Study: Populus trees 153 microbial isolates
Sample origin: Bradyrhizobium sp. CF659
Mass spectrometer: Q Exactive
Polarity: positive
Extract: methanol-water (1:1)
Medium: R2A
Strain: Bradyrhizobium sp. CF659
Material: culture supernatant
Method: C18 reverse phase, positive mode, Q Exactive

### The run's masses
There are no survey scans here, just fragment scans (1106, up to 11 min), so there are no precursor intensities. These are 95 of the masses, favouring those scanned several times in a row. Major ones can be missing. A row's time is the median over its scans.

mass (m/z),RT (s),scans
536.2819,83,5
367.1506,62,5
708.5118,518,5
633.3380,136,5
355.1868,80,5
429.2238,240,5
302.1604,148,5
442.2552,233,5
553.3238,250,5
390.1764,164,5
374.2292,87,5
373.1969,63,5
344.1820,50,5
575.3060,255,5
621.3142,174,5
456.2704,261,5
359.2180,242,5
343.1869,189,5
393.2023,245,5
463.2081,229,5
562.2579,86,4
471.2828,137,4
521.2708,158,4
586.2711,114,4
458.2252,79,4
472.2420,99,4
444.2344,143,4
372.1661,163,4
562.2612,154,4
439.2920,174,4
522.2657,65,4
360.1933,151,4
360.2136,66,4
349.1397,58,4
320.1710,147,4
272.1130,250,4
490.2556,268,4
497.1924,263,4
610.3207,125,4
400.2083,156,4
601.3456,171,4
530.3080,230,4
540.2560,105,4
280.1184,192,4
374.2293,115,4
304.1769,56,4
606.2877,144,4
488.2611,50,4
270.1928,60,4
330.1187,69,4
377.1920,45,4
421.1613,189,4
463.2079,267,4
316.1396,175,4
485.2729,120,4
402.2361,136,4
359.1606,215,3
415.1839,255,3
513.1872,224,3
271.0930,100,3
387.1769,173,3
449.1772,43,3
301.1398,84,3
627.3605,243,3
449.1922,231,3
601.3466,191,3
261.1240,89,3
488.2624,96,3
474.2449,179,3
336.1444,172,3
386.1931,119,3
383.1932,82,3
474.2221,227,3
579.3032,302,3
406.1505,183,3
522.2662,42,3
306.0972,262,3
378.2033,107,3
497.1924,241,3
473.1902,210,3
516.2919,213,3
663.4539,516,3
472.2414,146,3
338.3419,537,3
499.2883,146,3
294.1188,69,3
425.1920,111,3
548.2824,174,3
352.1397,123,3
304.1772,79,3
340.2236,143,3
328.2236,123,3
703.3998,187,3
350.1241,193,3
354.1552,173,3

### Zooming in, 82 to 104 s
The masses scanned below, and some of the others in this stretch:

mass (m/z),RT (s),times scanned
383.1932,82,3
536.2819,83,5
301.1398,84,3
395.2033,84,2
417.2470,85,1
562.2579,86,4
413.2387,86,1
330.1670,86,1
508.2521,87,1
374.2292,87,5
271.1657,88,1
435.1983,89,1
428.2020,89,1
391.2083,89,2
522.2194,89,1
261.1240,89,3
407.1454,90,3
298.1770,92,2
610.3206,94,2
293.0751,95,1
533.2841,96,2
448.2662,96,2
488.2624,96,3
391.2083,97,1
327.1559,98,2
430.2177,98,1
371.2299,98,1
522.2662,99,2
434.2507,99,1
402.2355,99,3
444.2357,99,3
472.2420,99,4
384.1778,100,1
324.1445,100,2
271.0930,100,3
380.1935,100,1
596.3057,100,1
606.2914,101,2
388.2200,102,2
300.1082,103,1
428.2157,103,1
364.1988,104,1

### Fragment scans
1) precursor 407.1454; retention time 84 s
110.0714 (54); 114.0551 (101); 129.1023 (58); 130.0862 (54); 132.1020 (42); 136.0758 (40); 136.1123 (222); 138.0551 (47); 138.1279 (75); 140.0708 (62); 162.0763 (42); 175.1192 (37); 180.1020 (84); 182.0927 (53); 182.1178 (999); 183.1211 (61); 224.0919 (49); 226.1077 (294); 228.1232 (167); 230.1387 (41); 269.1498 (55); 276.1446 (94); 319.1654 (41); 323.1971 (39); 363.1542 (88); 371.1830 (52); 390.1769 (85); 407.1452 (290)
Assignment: Formula candidates: C19H23N2O8+ 0.52. The first would be C19H22N2O8 as [M+H]+. Under C19H23N2O8+: assigned ions: 363.1542 C18H23N2O6+, 319.1654 C17H23N2O4+, 228.1232 C11H18NO4+, 226.1077 C11H16NO4+, 224.0919 C11H14NO4+, 182.1178 C10H16NO2+, 180.1020 C10H14NO2+, 162.0763 C6H12NO4+, 140.0708 C7H10NO2+, 138.1279 C9H16N+, 138.0551 C7H8NO2+, 136.1123 C9H14N+, 132.1020 C6H14NO2+, 130.0862 C6H12NO2+, 114.0551 C5H8NO2+. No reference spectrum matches.

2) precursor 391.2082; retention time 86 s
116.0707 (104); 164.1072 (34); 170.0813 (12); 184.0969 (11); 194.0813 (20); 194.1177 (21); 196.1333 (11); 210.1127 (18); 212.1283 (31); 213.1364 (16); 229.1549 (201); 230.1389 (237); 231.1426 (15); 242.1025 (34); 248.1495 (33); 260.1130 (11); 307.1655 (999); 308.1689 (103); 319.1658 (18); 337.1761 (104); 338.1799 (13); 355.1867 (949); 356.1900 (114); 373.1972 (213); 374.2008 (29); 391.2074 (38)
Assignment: Ion C17H31N2O8+, likely [M+H]+ of C17H30N2O8; structure open. Estimated probability 0.89.
Structure candidates for C17H30N2O8 [M+H]+, most likely first:
- CC(C)CC(NCC(=O)C(O)C(O)C(O)CO)C(=O)N1CCCC1C(=O)O (in silico) (17%)
- CCC(C)C(NCC(=O)C(O)C(O)C(O)CO)C(=O)N1CCCC1C(=O)O (in silico) (3%)
- none of these (80%)
Peaks:
- m/z 116.0707 C5H10NO2+
- m/z 229.1549 C11H21N2O3+
- m/z 230.1389 C11H20NO4+
- m/z 307.1655 C16H23N2O4+
- m/z 337.1761 C17H25N2O5+ (loss of 3 H2O)
- m/z 355.1867 C17H27N2O6+ (loss of 2 H2O)
- m/z 373.1972 C17H29N2O7+ (loss of H2O)
- m/z 391.2074 C17H31N2O8+ (precursor)

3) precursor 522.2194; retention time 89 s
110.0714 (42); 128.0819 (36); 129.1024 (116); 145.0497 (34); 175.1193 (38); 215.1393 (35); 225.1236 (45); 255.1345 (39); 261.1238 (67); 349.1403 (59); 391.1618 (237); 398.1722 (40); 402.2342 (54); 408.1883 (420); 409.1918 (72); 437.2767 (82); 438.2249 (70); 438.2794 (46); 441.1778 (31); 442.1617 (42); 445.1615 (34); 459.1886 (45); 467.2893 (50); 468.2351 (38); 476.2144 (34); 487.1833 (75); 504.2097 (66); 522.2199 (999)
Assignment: Mass differences fit H2O to 504.2097, H2O + NH3 to 487.1833. Fragments with one fitting formula: 145.0497 C6H9O4+, 128.0819 C5H10N3O+, 110.0714 C5H8N3+. Formula candidates: C23H32N5O9+ 0.30. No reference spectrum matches.

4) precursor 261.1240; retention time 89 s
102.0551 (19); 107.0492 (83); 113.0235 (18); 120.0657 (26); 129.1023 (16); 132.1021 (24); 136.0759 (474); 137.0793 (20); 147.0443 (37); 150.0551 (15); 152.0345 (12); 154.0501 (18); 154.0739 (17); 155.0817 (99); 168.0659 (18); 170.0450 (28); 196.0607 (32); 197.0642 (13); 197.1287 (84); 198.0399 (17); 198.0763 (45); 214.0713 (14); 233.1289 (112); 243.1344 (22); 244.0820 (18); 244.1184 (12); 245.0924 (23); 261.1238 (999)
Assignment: cyclo(tyrosyl-prolyl), O=C1NC(Cc2ccc(O)cc2)C(=O)N2CCCC12 or a close isomer (C14H16N2O3, [M+H]+). Estimated probability 0.94.
Structure candidates for C14H16N2O3 [M+H]+, most likely first:
- cyclo(tyrosyl-prolyl), O=C1NC(Cc2ccc(O)cc2)C(=O)N2CCCC12 (18%)
- none of these (82%)
Peaks:
- m/z 102.0551 C4H8NO2+
- m/z 107.0492 C7H7O+
- m/z 120.0657 C4H10NO3+
- m/z 136.0759 C8H10NO+
- m/z 147.0443 C9H7O2+
- m/z 155.0817 C7H11N2O2+
- m/z 233.1289 C13H17N2O2+ (loss of CO)
- m/z 245.0924 C13H13N2O3+ (loss of CH4)
- m/z 261.1238 C14H17N2O3+ (precursor)

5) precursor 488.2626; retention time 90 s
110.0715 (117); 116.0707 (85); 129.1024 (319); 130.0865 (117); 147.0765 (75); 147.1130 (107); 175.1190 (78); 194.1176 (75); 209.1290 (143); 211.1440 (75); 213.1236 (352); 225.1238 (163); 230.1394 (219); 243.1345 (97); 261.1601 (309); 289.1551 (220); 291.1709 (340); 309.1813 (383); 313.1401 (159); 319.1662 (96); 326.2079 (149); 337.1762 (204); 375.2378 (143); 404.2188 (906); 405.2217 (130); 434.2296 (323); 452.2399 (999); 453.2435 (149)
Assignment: Tentative composition C22H38N3O9+. Estimated probability 0.53.
Peaks:
- m/z 110.0715 C5H8N3+
- m/z 116.0707 C5H10NO2+
- m/z 130.0865 C6H12NO2+
- m/z 147.0765 C5H11N2O3+
- m/z 147.1130 C6H15N2O2+
- m/z 194.1176 C11H16NO2+
- m/z 209.1290 C11H17N2O2+
- m/z 211.1440 C11H19N2O2+
- m/z 213.1236 C10H17N2O3+
- m/z 225.1238 C11H17N2O3+
- m/z 230.1394 C11H20NO4+
- m/z 243.1345 C11H19N2O4+
- m/z 261.1601 C15H21N2O2+
- m/z 291.1709 C16H23N2O3+
- m/z 309.1813 C16H25N2O4+
- m/z 313.1401 C14H21N2O6+
- m/z 326.2079 C16H28N3O4+
- m/z 337.1762 C17H25N2O5+
- m/z 375.2378 C19H35O7+
- m/z 404.2188 C21H30N3O5+
- m/z 434.2296 C22H32N3O6+ (loss of 3 H2O)
- m/z 452.2399 C22H34N3O7+ (loss of 2 H2O)

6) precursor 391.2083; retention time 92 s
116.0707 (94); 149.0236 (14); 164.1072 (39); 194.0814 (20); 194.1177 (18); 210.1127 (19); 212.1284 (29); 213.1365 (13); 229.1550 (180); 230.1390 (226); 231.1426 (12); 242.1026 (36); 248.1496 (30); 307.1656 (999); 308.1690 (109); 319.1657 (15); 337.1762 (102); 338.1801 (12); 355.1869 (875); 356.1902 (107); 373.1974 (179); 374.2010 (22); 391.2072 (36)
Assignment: Ion C17H31N2O8+, likely [M+H]+ of C17H30N2O8; structure open. Estimated probability 0.97.
Structure candidates for C17H30N2O8 [M+H]+, most likely first:
- CC(C)CC(NCC(=O)C(O)C(O)C(O)CO)C(=O)N1CCCC1C(=O)O (in silico) (15%)
- none of these (85%)
Peaks:
- m/z 116.0707 C5H10NO2+
- m/z 229.1550 C11H21N2O3+
- m/z 230.1390 C11H20NO4+
- m/z 307.1656 C16H23N2O4+
- m/z 337.1762 C17H25N2O5+ (loss of 3 H2O)
- m/z 355.1869 C17H27N2O6+ (loss of 2 H2O)
- m/z 373.1974 C17H29N2O7+ (loss of H2O)
- m/z 391.2072 C17H31N2O8+ (precursor)

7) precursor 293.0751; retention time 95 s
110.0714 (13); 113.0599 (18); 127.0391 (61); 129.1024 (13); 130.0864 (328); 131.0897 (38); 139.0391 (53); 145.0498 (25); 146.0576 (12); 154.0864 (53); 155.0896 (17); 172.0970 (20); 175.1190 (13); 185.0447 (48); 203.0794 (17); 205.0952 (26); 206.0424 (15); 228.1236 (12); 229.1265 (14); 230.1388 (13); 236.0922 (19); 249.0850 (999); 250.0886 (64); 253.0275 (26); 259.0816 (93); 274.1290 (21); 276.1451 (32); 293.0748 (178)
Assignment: Ion C11H14N2NaO6+, likely [M+Na]+ of C11H14N2O6; structure open. This scan alone may not settle the call. Estimated probability 0.82.
Peaks:
- m/z 127.0391 C6H7O3+
- m/z 130.0864 C6H12NO2+
- m/z 139.0391 C7H7O3+
- m/z 154.0864 C8H12NO2+
- m/z 185.0447 C8H9O5+
- m/z 249.0850 C10H14N2NaO4+ (loss of CO2)
- m/z 293.0748 C11H14N2NaO6+ (precursor)

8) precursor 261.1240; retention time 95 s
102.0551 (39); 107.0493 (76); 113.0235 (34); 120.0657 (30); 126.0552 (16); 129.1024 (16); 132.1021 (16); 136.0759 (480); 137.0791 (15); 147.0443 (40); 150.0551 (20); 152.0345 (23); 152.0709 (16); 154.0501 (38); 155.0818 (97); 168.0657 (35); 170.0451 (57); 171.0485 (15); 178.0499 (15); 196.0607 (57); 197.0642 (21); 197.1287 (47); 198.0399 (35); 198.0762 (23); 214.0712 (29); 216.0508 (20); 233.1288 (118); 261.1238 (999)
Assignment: Tentatively cyclo(tyrosyl-prolyl), O=C1NC(Cc2ccc(O)cc2)C(=O)N2CCCC12 or a related isomer (C14H16N2O3, [M+H]+). This scan alone may not settle the call. Estimated probability 0.65.
Peaks:
- m/z 102.0551 C4H8NO2+
- m/z 107.0493 C7H7O+
- m/z 113.0235 C5H5O3+
- m/z 120.0657 C4H10NO3+
- m/z 136.0759 C8H10NO+
- m/z 147.0443 C9H7O2+
- m/z 150.0551 C8H8NO2+
- m/z 152.0345 C7H6NO3+
- m/z 154.0501 C7H8NO3+
- m/z 155.0818 C7H11N2O2+
- m/z 168.0657 C8H10NO3+ (loss of C6H7N)
- m/z 233.1288 C13H17N2O2+ (loss of CO)
- m/z 261.1238 C14H17N2O3+ (precursor)

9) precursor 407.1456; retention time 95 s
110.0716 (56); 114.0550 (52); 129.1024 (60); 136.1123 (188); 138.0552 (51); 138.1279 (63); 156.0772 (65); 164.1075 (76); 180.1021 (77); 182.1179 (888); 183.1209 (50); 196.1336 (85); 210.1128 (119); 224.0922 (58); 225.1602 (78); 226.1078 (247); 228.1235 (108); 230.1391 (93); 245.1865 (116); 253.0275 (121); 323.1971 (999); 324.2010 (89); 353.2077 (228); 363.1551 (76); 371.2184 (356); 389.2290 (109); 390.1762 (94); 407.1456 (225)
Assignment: Fragments with one fitting formula: 164.1075 C10H14NO+, 156.0772 C6H10N3O2+, 138.1279 C9H16N+, 138.0552 C7H8NO2+, 136.1123 C9H14N+, 114.0550 C5H8NO2+, 110.0716 C5H8N3+. No formula scored well. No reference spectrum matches.

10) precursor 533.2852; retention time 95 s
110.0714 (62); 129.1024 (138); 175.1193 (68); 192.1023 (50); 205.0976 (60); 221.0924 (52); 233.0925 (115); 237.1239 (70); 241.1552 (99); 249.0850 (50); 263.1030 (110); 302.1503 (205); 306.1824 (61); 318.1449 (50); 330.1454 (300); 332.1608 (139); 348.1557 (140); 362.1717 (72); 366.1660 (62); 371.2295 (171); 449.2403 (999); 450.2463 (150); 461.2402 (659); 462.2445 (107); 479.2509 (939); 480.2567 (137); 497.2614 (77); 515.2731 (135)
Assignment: Fragments with one fitting formula: 110.0714 C5H8N3+. No formula scored well. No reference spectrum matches.

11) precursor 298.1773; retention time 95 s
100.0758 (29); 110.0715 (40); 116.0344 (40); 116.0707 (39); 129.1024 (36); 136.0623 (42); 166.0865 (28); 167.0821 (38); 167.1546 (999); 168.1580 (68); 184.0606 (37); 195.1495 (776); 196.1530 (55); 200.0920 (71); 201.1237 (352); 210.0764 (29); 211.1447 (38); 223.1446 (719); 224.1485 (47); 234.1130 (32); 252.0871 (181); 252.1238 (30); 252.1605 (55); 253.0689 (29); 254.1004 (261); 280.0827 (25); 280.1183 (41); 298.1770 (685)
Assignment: Tentative composition C14H24N3O4+. Estimated probability 0.52.
Peaks:
- m/z 110.0715 C5H8N3+
- m/z 167.1546 C10H19N2+
- m/z 195.1495 C11H19N2O+
- m/z 200.0920 C9H14NO4+ (loss of C5H10N2)
- m/z 201.1237 C9H17N2O3+ (loss of C5H7NO)
- m/z 223.1446 C12H19N2O2+ (loss of C2H5NO2)
- m/z 298.1770 C14H24N3O4+ (precursor)

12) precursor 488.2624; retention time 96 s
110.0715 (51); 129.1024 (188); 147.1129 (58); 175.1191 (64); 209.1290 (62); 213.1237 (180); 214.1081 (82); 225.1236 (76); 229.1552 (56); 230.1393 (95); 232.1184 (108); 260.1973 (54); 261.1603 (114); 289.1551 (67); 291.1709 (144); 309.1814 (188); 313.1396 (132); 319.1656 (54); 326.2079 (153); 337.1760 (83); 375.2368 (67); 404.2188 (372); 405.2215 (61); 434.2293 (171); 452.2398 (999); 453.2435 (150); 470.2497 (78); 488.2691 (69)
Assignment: Tentative composition C22H38N3O9+. Estimated probability 0.53.
Peaks:
- m/z 110.0715 C5H8N3+
- m/z 147.1129 C6H15N2O2+
- m/z 209.1290 C11H17N2O2+
- m/z 213.1237 C10H17N2O3+
- m/z 214.1081 C10H16NO4+
- m/z 225.1236 C11H17N2O3+
- m/z 229.1552 C11H21N2O3+
- m/z 230.1393 C11H20NO4+
- m/z 232.1184 C10H18NO5+
- m/z 260.1973 C12H26N3O3+
- m/z 261.1603 C15H21N2O2+
- m/z 291.1709 C16H23N2O3+
- m/z 309.1814 C16H25N2O4+
- m/z 313.1396 C14H21N2O6+
- m/z 326.2079 C16H28N3O4+
- m/z 337.1760 C17H25N2O5+
- m/z 404.2188 C21H30N3O5+
- m/z 434.2293 C22H32N3O6+ (loss of 3 H2O)
- m/z 452.2398 C22H34N3O7+ (loss of 2 H2O)
- m/z 470.2497 C22H36N3O8+ (loss of H2O)

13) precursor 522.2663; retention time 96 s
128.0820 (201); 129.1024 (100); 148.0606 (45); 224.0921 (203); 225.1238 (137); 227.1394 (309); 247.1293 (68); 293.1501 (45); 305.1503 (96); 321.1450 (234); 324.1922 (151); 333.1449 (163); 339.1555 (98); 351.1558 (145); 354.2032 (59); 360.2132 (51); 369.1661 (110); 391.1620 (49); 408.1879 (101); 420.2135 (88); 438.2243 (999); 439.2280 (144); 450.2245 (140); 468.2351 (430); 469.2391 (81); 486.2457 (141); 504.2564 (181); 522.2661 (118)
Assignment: Mass differences fit H2O to 504.2564, 2 H2O to 486.2457, 3 H2O to 468.2351. Fragments with one fitting formula: 128.0820 C5H10N3O+. No formula scored well. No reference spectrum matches.

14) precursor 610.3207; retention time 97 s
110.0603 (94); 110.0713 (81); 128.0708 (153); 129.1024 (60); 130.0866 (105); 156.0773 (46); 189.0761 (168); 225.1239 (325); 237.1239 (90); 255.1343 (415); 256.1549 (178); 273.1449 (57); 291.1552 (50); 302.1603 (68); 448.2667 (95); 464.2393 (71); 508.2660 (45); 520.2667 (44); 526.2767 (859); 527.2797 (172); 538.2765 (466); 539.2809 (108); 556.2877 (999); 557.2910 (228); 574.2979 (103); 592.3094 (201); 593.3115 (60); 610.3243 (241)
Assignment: Tentative composition C27H44N7O9+. This scan alone may not settle the call. Estimated probability 0.65.
Peaks:
- m/z 110.0603 C6H8NO+
- m/z 110.0713 C5H8N3+
- m/z 128.0708 C6H10NO2+
- m/z 130.0866 C6H12NO2+
- m/z 156.0773 C6H10N3O2+
- m/z 189.0761 C8H13O5+
- m/z 225.1239 C11H17N2O3+
- m/z 237.1239 C12H17N2O3+
- m/z 255.1343 C12H19N2O4+
- m/z 273.1449 C12H21N2O5+
- m/z 291.1552 C12H23N2O6+
- m/z 448.2667 C21H34N7O4+
- m/z 556.2877 C27H38N7O6+ (loss of 3 H2O)
- m/z 574.2979 C27H40N7O7+ (loss of 2 H2O)
- m/z 592.3094 C27H42N7O8+ (loss of H2O)
- m/z 610.3243 C27H44N7O9+ (precursor)

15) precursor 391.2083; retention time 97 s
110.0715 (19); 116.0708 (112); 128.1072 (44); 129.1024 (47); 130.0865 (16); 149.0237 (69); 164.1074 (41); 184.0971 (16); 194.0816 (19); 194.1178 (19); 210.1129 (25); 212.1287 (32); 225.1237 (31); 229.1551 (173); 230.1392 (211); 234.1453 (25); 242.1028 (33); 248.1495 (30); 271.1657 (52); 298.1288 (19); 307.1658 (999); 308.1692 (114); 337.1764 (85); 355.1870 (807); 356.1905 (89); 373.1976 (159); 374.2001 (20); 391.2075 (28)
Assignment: Tentative composition C17H31N2O8+. Estimated probability 0.76.
Peaks:
- m/z 116.0708 C5H10NO2+
- m/z 128.1072 C7H14NO+
- m/z 149.0237 C8H5O3+
- m/z 164.1074 C10H14NO+
- m/z 229.1551 C11H21N2O3+
- m/z 230.1392 C11H20NO4+
- m/z 271.1657 C13H23N2O4+
- m/z 307.1658 C16H23N2O4+
- m/z 337.1764 C17H25N2O5+ (loss of 3 H2O)
- m/z 355.1870 C17H27N2O6+ (loss of 2 H2O)
- m/z 373.1976 C17H29N2O7+ (loss of H2O)
- m/z 391.2075 C17H31N2O8+ (precursor)

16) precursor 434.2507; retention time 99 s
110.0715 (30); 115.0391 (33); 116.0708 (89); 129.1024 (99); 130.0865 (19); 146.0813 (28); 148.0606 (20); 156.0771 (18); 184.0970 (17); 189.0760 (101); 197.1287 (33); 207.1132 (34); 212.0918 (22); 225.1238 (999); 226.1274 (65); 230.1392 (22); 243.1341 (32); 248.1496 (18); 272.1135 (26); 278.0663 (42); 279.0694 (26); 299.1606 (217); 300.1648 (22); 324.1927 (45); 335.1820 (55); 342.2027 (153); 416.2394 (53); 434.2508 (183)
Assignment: Tentative composition C19H36N3O8+. Estimated probability 0.67.
Peaks:
- m/z 116.0708 C5H10NO2+
- m/z 189.0760 C8H13O5+
- m/z 225.1238 C11H17N2O3+
- m/z 299.1606 C14H23N2O5+
- m/z 324.1927 C16H26N3O4+
- m/z 335.1820 C14H27N2O7+ (loss of C5H9NO)
- m/z 342.2027 C16H28N3O5+ (loss of C3H8O3)
- m/z 416.2394 C19H34N3O7+ (loss of H2O)
- m/z 434.2508 C19H36N3O8+ (precursor)

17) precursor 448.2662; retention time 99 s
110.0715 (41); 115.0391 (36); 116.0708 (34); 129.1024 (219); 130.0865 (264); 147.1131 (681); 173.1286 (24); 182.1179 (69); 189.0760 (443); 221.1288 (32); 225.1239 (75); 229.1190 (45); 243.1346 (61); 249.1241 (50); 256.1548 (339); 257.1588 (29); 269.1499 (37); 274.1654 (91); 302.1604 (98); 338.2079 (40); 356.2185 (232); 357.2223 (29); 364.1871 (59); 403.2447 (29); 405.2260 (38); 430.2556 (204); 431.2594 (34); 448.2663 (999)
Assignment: Tentative composition C20H38N3O8+. Estimated probability 0.62.
Peaks:
- m/z 110.0715 C5H8N3+
- m/z 115.0391 C5H7O3+
- m/z 116.0708 C5H10NO2+
- m/z 130.0865 C6H12NO2+
- m/z 147.1131 C6H15N2O2+
- m/z 182.1179 C10H16NO2+
- m/z 189.0760 C8H13O5+
- m/z 221.1288 C12H17N2O2+
- m/z 225.1239 C11H17N2O3+
- m/z 229.1190 C10H17N2O4+
- m/z 243.1346 C11H19N2O4+
- m/z 256.1548 C13H22NO4+
- m/z 269.1499 C13H21N2O4+
- m/z 274.1654 C13H24NO5+
- m/z 302.1604 C14H24NO6+
- m/z 338.2079 C17H28N3O4+
- m/z 356.2185 C17H30N3O5+ (loss of C3H8O3)
- m/z 364.1871 C18H26N3O5+
- m/z 403.2447 C19H35N2O7+ (loss of CH3NO)
- m/z 430.2556 C20H36N3O7+ (loss of H2O)
- m/z 448.2663 C20H38N3O8+ (precursor)

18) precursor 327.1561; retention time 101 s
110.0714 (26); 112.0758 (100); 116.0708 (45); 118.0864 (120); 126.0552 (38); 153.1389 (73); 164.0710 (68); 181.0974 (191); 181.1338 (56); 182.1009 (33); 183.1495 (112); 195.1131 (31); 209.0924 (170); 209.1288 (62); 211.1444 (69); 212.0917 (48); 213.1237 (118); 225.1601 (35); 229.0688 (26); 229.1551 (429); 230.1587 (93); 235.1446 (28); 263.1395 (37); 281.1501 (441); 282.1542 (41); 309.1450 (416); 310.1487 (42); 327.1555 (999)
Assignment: Ion C15H23N2O6+, likely [M+H]+ of C15H22N2O6; structure open. Estimated probability 0.72.
Peaks:
- m/z 112.0758 C6H10NO+
- m/z 116.0708 C5H10NO2+
- m/z 118.0864 C5H12NO2+
- m/z 126.0552 C6H8NO2+
- m/z 153.1389 C9H17N2+
- m/z 164.0710 C9H10NO2+
- m/z 181.0974 C9H13N2O2+
- m/z 181.1338 C10H17N2O+
- m/z 183.1495 C10H19N2O+
- m/z 195.1131 C10H15N2O2+
- m/z 209.0924 C10H13N2O3+
- m/z 209.1288 C11H17N2O2+
- m/z 211.1444 C11H19N2O2+
- m/z 212.0917 C10H14NO4+
- m/z 213.1237 C10H17N2O3+
- m/z 225.1601 C12H21N2O2+
- m/z 229.1551 C11H21N2O3+ (loss of C4H2O3)
- m/z 235.1446 C13H19N2O2+ (loss of C2H4O4)
- m/z 263.1395 C14H19N2O3+ (loss of CH2O2 + H2O)
- m/z 281.1501 C14H21N2O4+ (loss of CH2O2)
- m/z 309.1450 C15H21N2O5+ (loss of H2O)
- m/z 327.1555 C15H23N2O6+ (precursor)

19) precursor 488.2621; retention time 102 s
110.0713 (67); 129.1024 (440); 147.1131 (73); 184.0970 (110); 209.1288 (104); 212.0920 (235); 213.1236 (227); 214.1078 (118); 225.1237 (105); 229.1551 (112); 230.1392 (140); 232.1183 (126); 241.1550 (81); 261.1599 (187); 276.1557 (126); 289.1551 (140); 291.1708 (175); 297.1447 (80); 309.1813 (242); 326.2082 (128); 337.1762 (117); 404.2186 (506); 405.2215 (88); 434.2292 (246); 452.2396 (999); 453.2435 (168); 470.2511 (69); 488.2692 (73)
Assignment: Tentative composition C22H38N3O9+. Estimated probability 0.53.
Peaks:
- m/z 110.0713 C5H8N3+
- m/z 147.1131 C6H15N2O2+
- m/z 184.0970 C9H14NO3+
- m/z 209.1288 C11H17N2O2+
- m/z 212.0920 C10H14NO4+
- m/z 213.1236 C10H17N2O3+
- m/z 214.1078 C10H16NO4+
- m/z 225.1237 C11H17N2O3+
- m/z 229.1551 C11H21N2O3+
- m/z 230.1392 C11H20NO4+
- m/z 232.1183 C10H18NO5+
- m/z 241.1550 C12H21N2O3+
- m/z 261.1599 C15H21N2O2+
- m/z 276.1557 C11H22N3O5+
- m/z 291.1708 C16H23N2O3+
- m/z 297.1447 C14H21N2O5+
- m/z 309.1813 C16H25N2O4+
- m/z 326.2082 C16H28N3O4+
- m/z 337.1762 C17H25N2O5+
- m/z 404.2186 C21H30N3O5+
- m/z 434.2292 C22H32N3O6+ (loss of 3 H2O)
- m/z 452.2396 C22H34N3O7+ (loss of 2 H2O)
- m/z 470.2511 C22H36N3O8+ (loss of H2O)

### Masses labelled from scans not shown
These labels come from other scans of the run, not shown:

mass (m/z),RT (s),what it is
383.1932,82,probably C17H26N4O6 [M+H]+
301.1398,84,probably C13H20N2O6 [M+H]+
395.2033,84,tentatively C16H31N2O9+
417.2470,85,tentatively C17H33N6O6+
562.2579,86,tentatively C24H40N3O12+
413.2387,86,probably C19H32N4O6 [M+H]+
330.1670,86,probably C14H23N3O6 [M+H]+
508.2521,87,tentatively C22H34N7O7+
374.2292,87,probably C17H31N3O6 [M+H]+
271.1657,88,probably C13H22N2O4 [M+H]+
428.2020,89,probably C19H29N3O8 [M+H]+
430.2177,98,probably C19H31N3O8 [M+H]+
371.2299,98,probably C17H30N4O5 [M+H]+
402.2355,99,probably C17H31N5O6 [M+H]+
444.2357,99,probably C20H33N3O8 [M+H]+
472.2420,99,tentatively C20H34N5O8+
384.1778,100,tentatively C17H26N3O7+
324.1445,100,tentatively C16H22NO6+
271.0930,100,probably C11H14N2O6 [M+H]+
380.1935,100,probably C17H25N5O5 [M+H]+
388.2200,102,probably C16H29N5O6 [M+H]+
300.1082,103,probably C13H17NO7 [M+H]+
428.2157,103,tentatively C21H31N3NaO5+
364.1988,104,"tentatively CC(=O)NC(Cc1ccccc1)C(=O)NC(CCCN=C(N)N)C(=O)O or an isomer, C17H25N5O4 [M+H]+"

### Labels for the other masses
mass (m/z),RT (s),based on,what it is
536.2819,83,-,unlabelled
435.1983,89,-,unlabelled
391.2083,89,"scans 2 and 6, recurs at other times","probably C17H30N2O8 [M+H]+ (perhaps background, or a peak's tail)"
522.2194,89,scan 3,unlabelled
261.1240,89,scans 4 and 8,"cyclo(tyrosyl-prolyl) or an isomer, C14H16N2O3 [M+H]+"
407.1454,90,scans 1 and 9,unlabelled
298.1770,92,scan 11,tentatively C14H24N3O4+
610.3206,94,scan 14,tentatively C27H44N7O9+
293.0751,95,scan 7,probably C11H14N2O6 [M+Na]+
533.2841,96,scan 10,unlabelled
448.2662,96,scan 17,tentatively C20H38N3O8+
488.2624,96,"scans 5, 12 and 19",tentatively C22H38N3O9+
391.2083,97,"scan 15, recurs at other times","tentatively C17H31N2O8+ (perhaps background, or a peak's tail)"
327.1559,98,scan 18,probably C15H22N2O6 [M+H]+
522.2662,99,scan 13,unlabelled
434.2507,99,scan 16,tentatively C19H36N3O8+
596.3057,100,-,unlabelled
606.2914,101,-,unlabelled